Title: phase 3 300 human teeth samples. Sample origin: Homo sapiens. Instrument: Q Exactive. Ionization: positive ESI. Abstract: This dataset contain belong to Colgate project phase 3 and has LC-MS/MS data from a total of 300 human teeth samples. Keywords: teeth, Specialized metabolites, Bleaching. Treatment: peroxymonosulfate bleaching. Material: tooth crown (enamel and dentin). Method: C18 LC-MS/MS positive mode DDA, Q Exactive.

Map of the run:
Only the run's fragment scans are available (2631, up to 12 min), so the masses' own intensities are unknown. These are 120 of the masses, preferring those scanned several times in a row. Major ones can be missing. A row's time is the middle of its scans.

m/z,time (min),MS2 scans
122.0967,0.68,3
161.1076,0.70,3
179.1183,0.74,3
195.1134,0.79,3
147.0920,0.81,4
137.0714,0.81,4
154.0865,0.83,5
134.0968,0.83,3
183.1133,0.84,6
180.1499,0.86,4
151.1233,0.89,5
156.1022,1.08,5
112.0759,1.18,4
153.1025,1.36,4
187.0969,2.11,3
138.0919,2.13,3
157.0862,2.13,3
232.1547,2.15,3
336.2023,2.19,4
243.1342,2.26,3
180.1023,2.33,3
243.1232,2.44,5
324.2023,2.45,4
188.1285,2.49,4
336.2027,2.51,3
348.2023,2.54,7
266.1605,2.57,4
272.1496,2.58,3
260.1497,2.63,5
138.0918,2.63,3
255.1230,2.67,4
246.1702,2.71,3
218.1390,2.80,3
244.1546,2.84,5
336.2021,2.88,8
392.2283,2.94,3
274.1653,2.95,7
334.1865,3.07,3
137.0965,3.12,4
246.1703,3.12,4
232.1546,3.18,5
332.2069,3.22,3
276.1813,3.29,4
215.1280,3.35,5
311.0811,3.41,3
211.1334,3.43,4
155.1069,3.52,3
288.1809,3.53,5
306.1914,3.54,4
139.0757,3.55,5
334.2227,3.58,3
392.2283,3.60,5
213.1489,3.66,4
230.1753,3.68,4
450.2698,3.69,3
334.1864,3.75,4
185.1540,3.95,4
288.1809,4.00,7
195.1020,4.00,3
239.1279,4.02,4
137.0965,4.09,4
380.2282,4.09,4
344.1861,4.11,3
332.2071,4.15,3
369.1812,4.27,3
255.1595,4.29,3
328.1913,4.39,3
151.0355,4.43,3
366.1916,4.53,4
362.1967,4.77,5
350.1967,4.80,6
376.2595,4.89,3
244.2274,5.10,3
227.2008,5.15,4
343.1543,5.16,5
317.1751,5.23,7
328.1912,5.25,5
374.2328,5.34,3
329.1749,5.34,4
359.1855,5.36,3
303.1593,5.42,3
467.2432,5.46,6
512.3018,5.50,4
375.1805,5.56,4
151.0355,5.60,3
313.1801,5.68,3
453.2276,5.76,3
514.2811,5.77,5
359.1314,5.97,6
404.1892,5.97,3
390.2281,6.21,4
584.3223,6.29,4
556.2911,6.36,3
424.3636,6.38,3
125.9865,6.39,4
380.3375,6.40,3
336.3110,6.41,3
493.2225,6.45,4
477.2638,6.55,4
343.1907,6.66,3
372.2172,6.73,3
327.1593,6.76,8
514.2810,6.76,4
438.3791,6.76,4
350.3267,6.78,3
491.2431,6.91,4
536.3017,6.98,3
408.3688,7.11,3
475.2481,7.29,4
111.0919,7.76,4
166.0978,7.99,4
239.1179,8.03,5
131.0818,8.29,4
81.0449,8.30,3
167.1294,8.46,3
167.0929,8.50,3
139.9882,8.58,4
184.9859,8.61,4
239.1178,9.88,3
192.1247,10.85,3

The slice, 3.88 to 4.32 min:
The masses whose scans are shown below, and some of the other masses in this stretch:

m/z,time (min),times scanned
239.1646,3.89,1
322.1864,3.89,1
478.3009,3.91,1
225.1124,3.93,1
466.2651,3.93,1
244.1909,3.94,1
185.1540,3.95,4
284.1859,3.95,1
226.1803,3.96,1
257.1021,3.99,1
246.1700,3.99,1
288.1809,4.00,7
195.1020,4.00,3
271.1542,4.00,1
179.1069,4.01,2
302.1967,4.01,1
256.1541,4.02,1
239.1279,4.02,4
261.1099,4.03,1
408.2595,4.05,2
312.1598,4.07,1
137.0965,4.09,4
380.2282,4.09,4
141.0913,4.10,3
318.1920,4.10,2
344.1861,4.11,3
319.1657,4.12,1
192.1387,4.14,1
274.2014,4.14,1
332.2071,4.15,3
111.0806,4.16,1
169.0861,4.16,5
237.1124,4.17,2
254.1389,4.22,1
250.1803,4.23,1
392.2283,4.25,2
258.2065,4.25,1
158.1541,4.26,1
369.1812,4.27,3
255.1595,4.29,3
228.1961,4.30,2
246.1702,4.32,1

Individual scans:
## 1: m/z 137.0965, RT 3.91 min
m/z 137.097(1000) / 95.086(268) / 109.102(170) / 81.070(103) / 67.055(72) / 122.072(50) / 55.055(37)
Composition C9H13O+; not identified further. (p = 1.00).
Ranked candidates for C9H12O [M+H]+: 4-Ethyl-2-methylphenol, CCc1ccc(O)c(C)c1, p=5% | 2-Ethyl-6-methylphenol, CCc1cccc(C)c1O, p=4% | Cc1ccc(C(C)O)cc1, p=4% | 2-Ethyl-4-methylphenol, CCc1cc(C)ccc1O, p=3% | none of these, p=84%
Annotated peaks: 55.055 C4H7+ (C5H6O lost) | 67.055 C5H7+ (C4H6O lost) | 81.070 C6H9+ (C3H4O lost) | 95.086 C7H11+ (C2H2O lost) | 109.102 C8H13+ (CO lost) | 122.072 C8H10O+• | 137.097 C9H13O+ precursor

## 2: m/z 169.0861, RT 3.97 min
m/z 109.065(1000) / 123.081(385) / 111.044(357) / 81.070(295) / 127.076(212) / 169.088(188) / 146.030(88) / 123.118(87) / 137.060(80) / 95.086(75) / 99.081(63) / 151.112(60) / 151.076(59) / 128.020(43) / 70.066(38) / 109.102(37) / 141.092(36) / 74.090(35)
Composition C9H13O3+; not identified further. (p = 1.00).
Annotated peaks: 81.070 C6H9+ (C3H4O3 lost) | 95.086 C7H11+ (C2H2O3 lost) | 99.081 C6H11O+ (C3H2O2 lost) | 109.065 C7H9O+ (C2H4O2 lost) | 111.044 C6H7O2+ (C3H6O lost) | 127.076 C7H11O2+ (C2H2O lost) | 137.060 C8H9O2+ (CH4O lost) | 151.076 C9H11O2+ (H2O lost) | 169.088 C9H13O3+ precursor

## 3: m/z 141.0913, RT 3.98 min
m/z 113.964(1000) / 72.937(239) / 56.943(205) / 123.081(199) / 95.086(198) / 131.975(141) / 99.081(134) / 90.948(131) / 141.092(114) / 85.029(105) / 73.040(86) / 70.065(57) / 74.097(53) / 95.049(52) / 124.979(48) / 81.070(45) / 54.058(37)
C8H13O2+; most likely C8H12O2 as [M+H]+. No structure assigned. Some main peaks are unassigned, so the spectrum may be mixed.

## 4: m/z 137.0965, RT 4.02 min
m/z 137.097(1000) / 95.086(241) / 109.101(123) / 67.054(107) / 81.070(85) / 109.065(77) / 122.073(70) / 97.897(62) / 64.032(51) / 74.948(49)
Composition C9H13O+; not identified further. (p = 1.00).
Ranked candidates for C9H12O [M+H]+: 4-Ethyl-2-methylphenol, CCc1ccc(O)c(C)c1, p=5% | 2-Ethyl-6-methylphenol, CCc1cccc(C)c1O, p=4% | Cc1ccc(C(C)O)cc1, p=4% | 2-Ethyl-4-methylphenol, CCc1cc(C)ccc1O, p=3% | none of these, p=84%
Annotated peaks: 64.032 C5H4+• | 67.054 C5H7+ (C4H6O lost) | 81.070 C6H9+ (C3H4O lost) | 95.086 C7H11+ (C2H2O lost) | 109.065 C7H9O+ (C2H4 lost) | 109.101 C8H13+ (CO lost) | 122.073 C8H10O+• | 137.097 C9H13O+ precursor

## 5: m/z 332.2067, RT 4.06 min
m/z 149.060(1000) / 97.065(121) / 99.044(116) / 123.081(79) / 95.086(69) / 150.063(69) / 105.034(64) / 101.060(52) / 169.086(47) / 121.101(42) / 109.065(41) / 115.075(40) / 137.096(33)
C16H30NO6+; most likely C16H26O6 as [M+NH4]+. No structure assigned. A better scan would help confirm this. (p = 0.81).
Annotated peaks: 95.086 C7H11+ | 97.065 C6H9O+ | 99.044 C5H7O2+ | 101.060 C5H9O2+ | 105.034 C7H5O+ | 109.065 C7H9O+ | 121.101 C9H13+ | 149.060 C9H9O2+ | 169.086 C9H13O3+

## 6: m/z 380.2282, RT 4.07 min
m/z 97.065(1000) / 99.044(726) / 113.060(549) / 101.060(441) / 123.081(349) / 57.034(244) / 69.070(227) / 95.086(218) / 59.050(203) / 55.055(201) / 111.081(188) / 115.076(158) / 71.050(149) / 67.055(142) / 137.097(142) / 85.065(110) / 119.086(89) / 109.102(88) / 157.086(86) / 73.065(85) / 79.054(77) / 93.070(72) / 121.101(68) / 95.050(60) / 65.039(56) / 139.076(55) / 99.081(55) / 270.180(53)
C17H34NO8+; most likely C17H30O8 as [M+NH4]+. No structure assigned. (p = 0.96).
Annotated peaks: 55.055 C4H7+ | 57.034 C3H5O+ | 59.050 C3H7O+ | 65.039 C5H5+ | 67.055 C5H7+ | 69.070 C5H9+ | 71.050 C4H7O+ | 73.065 C4H9O+ | 79.054 C6H7+ | 85.065 C5H9O+ | 93.070 C7H9+ | 95.050 C6H7O+ | 95.086 C7H11+ | 97.065 C6H9O+ | 99.044 C5H7O2+ | 99.081 C6H11O+ | 101.060 C5H9O2+ | 109.102 C8H13+ | 111.081 C7H11O+ | 113.060 C6H9O2+ | 115.076 C6H11O2+ | 119.086 C9H11+ | 121.101 C9H13+ | 137.097 C9H13O+ | 139.076 C8H11O2+ | 157.086 C8H13O3+

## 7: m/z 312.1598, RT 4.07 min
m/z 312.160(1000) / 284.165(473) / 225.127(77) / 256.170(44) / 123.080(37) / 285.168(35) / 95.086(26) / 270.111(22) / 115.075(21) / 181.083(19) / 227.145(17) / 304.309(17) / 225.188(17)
Composition C19H22NO3+; not identified further. (p = 0.90).
Annotated peaks: 95.086 C7H11+ | 115.075 C6H11O2+ | 256.170 C17H22NO+ (C2O2 lost) | 284.165 C18H22NO2+ (CO lost) | 312.160 C19H22NO3+ precursor

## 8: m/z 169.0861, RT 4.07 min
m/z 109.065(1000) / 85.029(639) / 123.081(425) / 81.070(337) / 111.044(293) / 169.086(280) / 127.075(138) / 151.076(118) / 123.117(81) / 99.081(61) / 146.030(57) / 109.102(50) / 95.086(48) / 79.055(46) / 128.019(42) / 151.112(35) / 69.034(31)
Composition C9H13O3+; not identified further. (p = 1.00).
Annotated peaks: 79.055 C6H7+ (C3H6O3 lost) | 81.070 C6H9+ (C3H4O3 lost) | 85.029 C4H5O2+ (C5H8O lost) | 95.086 C7H11+ (C2H2O3 lost) | 99.081 C6H11O+ (C3H2O2 lost) | 109.065 C7H9O+ (C2H4O2 lost) | 111.044 C6H7O2+ (C3H6O lost) | 127.075 C7H11O2+ (C2H2O lost) | 151.076 C9H11O2+ (H2O lost) | 169.086 C9H13O3+ precursor

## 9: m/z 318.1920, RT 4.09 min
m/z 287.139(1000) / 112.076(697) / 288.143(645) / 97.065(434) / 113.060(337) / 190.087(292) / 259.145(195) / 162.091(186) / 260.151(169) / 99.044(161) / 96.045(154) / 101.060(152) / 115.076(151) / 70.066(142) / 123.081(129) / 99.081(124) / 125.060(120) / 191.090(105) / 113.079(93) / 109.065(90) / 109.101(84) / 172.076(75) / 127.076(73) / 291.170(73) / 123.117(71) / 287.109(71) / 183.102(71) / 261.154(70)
Best ion formula, uncertain: C15H28NO6+. A better scan would help confirm this. (p = 0.89).
Annotated peaks: 97.065 C6H9O+ | 99.044 C5H7O2+ | 99.081 C6H11O+ | 101.060 C5H9O2+ | 109.065 C7H9O+ | 109.101 C8H13+ | 113.060 C6H9O2+ | 115.076 C6H11O2+ | 123.117 C9H15+ | 125.060 C7H9O2+ | 127.076 C7H11O2+ | 162.091 C10H12NO+ | 172.076 C11H10NO+ | 183.102 C10H15O3+ | 260.151 C12H22NO5+ (C3H6O lost)

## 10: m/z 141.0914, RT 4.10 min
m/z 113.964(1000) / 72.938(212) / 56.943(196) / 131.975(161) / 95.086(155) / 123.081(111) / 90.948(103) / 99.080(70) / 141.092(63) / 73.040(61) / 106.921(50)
C8H13O2+; most likely C8H12O2 as [M+H]+. No structure assigned. Some main peaks are unassigned, so the spectrum may be mixed.

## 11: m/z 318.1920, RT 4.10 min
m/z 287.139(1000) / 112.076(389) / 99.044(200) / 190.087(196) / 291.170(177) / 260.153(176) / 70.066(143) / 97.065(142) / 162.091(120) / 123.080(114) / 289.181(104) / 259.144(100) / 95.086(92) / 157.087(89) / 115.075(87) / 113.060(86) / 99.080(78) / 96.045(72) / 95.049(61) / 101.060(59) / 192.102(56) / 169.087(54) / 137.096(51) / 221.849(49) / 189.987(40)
Best ion formula, uncertain: C15H28NO6+. A better scan would help confirm this.

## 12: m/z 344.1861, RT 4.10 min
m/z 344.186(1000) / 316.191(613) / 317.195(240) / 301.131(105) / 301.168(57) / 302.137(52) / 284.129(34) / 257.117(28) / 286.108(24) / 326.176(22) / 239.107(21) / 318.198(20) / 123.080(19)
Composition C20H26NO4+; not identified further. (p = 0.99).
Annotated peaks: 257.117 C16H17O3+ (C4H9NO lost) | 284.129 C17H18NO3+ (C3H8O lost) | 301.131 C17H19NO4+• | 316.191 C19H26NO3+ (CO lost) | 344.186 C20H26NO4+ precursor

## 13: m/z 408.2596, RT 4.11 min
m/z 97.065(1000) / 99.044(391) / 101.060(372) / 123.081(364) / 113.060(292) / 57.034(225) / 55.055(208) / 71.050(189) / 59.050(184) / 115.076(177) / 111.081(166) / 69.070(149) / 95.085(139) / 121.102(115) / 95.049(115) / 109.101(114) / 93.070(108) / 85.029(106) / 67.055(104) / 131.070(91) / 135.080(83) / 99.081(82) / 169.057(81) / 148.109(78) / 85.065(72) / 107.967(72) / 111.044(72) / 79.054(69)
C19H38NO8+; most likely C19H34O8 as [M+NH4]+. No structure assigned. (p = 0.94).
Annotated peaks: 55.055 C4H7+ | 57.034 C3H5O+ | 59.050 C3H7O+ | 67.055 C5H7+ | 69.070 C5H9+ | 71.050 C4H7O+ | 79.054 C6H7+ | 85.029 C4H5O2+ | 85.065 C5H9O+ | 93.070 C7H9+ | 95.049 C6H7O+ | 95.085 C7H11+ | 97.065 C6H9O+ | 99.044 C5H7O2+ | 99.081 C6H11O+ | 101.060 C5H9O2+ | 109.101 C8H13+ | 111.044 C6H7O2+ | 111.081 C7H11O+ | 113.060 C6H9O2+ | 115.076 C6H11O2+ | 121.102 C9H13+ | 131.070 C6H11O3+ | 135.080 C9H11O+

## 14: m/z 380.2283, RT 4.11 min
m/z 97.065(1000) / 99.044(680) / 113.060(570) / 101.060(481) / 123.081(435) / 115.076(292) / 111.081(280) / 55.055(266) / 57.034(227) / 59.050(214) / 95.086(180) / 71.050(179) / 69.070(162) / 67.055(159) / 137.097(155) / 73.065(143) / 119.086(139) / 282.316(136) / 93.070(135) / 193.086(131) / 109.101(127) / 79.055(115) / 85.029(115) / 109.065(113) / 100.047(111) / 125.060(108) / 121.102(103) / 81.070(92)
C17H34NO8+; most likely C17H30O8 as [M+NH4]+. No structure assigned. (p = 0.96).
Annotated peaks: 55.055 C4H7+ | 57.034 C3H5O+ | 59.050 C3H7O+ | 67.055 C5H7+ | 69.070 C5H9+ | 71.050 C4H7O+ | 73.065 C4H9O+ | 79.055 C6H7+ | 81.070 C6H9+ | 85.029 C4H5O2+ | 93.070 C7H9+ | 95.086 C7H11+ | 97.065 C6H9O+ | 99.044 C5H7O2+ | 101.060 C5H9O2+ | 109.065 C7H9O+ | 109.101 C8H13+ | 111.081 C7H11O+ | 113.060 C6H9O2+ | 115.076 C6H11O2+ | 119.086 C9H11+ | 121.102 C9H13+ | 125.060 C7H9O2+ | 137.097 C9H13O+ | 193.086 C11H13O3+

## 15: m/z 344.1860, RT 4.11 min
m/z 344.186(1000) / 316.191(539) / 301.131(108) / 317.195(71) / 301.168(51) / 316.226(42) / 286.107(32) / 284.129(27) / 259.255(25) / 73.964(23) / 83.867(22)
Composition C20H26NO4+; not identified further. (p = 0.99).
Annotated peaks: 284.129 C17H18NO3+ (C3H8O lost) | 301.131 C17H19NO4+• | 316.191 C19H26NO3+ (CO lost) | 344.186 C20H26NO4+ precursor

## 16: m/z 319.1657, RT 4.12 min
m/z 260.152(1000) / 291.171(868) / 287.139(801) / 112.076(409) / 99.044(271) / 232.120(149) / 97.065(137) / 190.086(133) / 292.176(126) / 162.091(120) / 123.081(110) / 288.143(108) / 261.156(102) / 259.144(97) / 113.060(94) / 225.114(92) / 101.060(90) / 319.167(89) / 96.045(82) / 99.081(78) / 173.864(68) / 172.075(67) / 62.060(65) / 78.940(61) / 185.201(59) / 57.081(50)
Mass differences fit CO to 291.171, CH4O to 287.139. Candidate ion formulas, none certain: C17H23N2O4+ 0.61. Top candidate: [M+H]+ of C17H22N2O4. Under C17H23N2O4+: fragment formulas: 291.171 C16H23N2O3+, 287.139 C16H19N2O3+, 259.144 C15H19N2O2+, 225.114 C12H17O4+, 190.086 C11H12NO2+, 172.075 C11H10NO+, 162.091 C10H12NO+, 113.060 C6H9O2+, 112.076 C6H10NO+, 101.060 C5H9O2+, 99.081 C6H11O+, 99.044 C5H7O2+, 97.065 C6H9O+, 96.045 C5H6NO+, 62.060 C2H8NO+.

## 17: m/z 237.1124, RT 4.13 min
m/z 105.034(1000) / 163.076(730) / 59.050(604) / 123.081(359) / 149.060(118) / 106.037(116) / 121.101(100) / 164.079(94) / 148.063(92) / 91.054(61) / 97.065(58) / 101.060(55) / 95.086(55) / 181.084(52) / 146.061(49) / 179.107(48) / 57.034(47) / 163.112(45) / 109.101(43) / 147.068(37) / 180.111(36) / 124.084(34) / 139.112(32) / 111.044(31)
C13H17O4+; most likely C13H16O4 as [M+H]+. No structure assigned. (p = 0.94).
Annotated peaks: 57.034 C3H5O+ | 59.050 C3H7O+ | 91.054 C7H7+ | 95.086 C7H11+ | 97.065 C6H9O+ | 101.060 C5H9O2+ | 105.034 C7H5O+ | 109.101 C8H13+ | 121.101 C9H13+ | 149.060 C9H9O2+ (C4H8O2 lost) | 163.076 C10H11O2+ (C3H6O2 lost) | 163.112 C11H15O+ (C2H2O3 lost) | 179.107 C11H15O2+ (C2H2O2 lost)

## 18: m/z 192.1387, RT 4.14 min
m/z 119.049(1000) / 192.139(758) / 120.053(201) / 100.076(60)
Composition C12H18NO+; not identified further. (p = 1.00).
Annotated peaks: 100.076 C5H10NO+ (C7H8 lost) | 119.049 C8H7O+ (C4H11N lost) | 192.139 C12H18NO+ precursor

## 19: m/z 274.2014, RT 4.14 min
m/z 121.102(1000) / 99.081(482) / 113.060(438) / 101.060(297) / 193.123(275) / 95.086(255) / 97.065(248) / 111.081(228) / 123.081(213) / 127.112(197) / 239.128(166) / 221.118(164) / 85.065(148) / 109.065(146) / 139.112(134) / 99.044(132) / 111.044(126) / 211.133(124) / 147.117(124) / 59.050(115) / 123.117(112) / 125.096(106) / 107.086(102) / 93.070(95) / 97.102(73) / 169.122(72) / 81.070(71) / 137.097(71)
C14H28NO4+; most likely C14H24O4 as [M+NH4]+. No structure assigned. (p = 0.90).
Annotated peaks: 59.050 C3H7O+ | 81.070 C6H9+ | 85.065 C5H9O+ | 93.070 C7H9+ | 95.086 C7H11+ | 97.065 C6H9O+ | 97.102 C7H13+ | 99.044 C5H7O2+ | 99.081 C6H11O+ | 101.060 C5H9O2+ | 107.086 C8H11+ | 109.065 C7H9O+ | 111.044 C6H7O2+ | 111.081 C7H11O+ | 113.060 C6H9O2+ | 121.102 C9H13+ | 123.117 C9H15+ | 125.096 C8H13O+ | 127.112 C8H15O+ | 137.097 C9H13O+ | 139.112 C9H15O+ | 147.117 C11H15+ | 169.122 C10H17O2+ | 193.123 C12H17O2+ | 211.133 C12H19O3+

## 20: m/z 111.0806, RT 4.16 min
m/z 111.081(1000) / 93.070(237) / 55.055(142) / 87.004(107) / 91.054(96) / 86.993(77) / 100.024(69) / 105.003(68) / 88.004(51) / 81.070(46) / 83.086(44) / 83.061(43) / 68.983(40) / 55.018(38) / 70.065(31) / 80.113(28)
Mass differences fit H2O to 93.070, CO to 83.086, CH2O to 81.070, C4H8 to 55.018. Fragments with one fitting formula: 93.070 C7H9+, 83.086 C6H11+, 83.061 C4H7N2+, 81.070 C6H9+, 70.065 C4H8N+, 55.055 C4H7+, 55.018 C3H3O+.

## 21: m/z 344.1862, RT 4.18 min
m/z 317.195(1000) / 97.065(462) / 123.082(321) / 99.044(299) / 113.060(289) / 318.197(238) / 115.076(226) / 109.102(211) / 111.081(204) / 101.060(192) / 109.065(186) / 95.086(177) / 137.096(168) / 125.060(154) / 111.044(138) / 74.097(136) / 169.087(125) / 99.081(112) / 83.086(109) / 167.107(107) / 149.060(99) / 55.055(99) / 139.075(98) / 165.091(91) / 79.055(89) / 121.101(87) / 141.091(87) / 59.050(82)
Best ion formula, uncertain: C20H26NO4+. (p = 0.75).
Annotated peaks: 55.055 C4H7+ | 59.050 C3H7O+ | 74.097 C4H12N+ | 79.055 C6H7+ | 83.086 C6H11+ | 95.086 C7H11+ | 97.065 C6H9O+ | 99.044 C5H7O2+ | 99.081 C6H11O+ | 101.060 C5H9O2+ | 109.065 C7H9O+ | 109.102 C8H13+ | 111.044 C6H7O2+ | 111.081 C7H11O+ | 113.060 C6H9O2+ | 115.076 C6H11O2+ | 121.101 C9H13+ | 125.060 C7H9O2+ | 137.096 C9H13O+ | 139.075 C8H11O2+ | 141.091 C8H13O2+ | 149.060 C9H9O2+ | 165.091 C10H13O2+ | 167.107 C10H15O2+ | 169.087 C9H13O3+

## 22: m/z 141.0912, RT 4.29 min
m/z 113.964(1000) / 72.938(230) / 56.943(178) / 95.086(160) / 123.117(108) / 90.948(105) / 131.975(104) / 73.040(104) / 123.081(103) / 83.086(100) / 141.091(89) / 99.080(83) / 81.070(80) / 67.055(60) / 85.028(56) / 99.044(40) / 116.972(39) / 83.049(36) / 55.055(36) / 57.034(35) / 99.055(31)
C8H13O2+; most likely C8H12O2 as [M+H]+. No structure assigned. Some main peaks are unassigned, so the spectrum may be mixed.

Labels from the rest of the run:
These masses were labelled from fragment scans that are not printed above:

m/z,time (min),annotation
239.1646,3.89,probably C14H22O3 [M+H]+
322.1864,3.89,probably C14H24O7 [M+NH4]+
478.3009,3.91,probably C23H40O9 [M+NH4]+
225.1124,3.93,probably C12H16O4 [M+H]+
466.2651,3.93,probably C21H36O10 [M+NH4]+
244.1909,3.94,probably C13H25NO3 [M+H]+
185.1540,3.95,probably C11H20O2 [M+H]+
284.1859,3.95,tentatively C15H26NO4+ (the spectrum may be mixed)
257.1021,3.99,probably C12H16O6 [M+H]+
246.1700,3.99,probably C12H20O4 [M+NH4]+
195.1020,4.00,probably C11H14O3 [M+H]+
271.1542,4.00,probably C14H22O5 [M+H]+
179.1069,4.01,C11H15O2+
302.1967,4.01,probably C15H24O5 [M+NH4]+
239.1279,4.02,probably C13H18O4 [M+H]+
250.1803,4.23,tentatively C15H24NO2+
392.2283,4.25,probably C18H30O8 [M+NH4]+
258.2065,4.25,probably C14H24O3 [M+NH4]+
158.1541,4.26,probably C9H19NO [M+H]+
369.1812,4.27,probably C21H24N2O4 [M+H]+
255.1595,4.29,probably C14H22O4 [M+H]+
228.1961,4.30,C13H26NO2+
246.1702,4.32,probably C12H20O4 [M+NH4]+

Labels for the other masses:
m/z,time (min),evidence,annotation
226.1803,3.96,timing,probably [M+H-H2O]+ of the molecule that gives 244.1909 (C13H25NO3)
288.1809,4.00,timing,probably [M+NH4]+ of the molecule that gives 271.1542 (C14H22O5)
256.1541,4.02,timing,probably [M+NH4]+ of the molecule that gives 239.1279 (C13H18O4)
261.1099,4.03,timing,probably [M+Na]+ of the molecule that gives 239.1279 (C13H18O4)
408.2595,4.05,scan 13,probably C19H34O8 [M+NH4]+
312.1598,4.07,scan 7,C19H22NO3+
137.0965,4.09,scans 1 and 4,C9H13O+
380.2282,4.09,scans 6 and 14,probably C17H30O8 [M+NH4]+
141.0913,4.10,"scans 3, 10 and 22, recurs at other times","probably C8H12O2 [M+H]+ (the spectrum may be mixed) (perhaps background, or a peak's tail)"
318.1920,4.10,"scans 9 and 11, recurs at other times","tentatively C15H28NO6+ (perhaps background, or a peak's tail)"
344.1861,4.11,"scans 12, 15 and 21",C20H26NO4+
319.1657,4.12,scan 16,unassigned
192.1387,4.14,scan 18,C12H18NO+
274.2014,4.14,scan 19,probably C14H24O4 [M+NH4]+
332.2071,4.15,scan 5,"probably C16H26O6 [M+NH4]+, in a PEG-type series, so probably a contaminant"
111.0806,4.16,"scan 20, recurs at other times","unassigned (perhaps background, or a peak's tail)"
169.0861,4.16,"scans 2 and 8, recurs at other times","C9H13O3+ (perhaps background, or a peak's tail)"
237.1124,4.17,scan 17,probably C13H16O4 [M+H]+
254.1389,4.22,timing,probably [M+NH4]+ of the molecule that gives 237.1124 (C13H16O4)

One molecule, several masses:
- At 3.94 min, 2 masses probably come from one molecule, C13H25NO3: 244.1909 [M+H]+ and 226.1803 [M+H-H2O]+.
- At 4.00 min, 2 masses probably come from one molecule, C14H22O5: 271.1542 [M+H]+ and 288.1809 [M+NH4]+.
- At 4.02 min, 3 masses probably come from one molecule, C13H18O4: 239.1279 [M+H]+, 261.1099 [M+Na]+ and 256.1541 [M+NH4]+.
- At 4.17 min, 2 masses probably come from one molecule, C13H16O4: 237.1124 [M+H]+ and 254.1389 [M+NH4]+.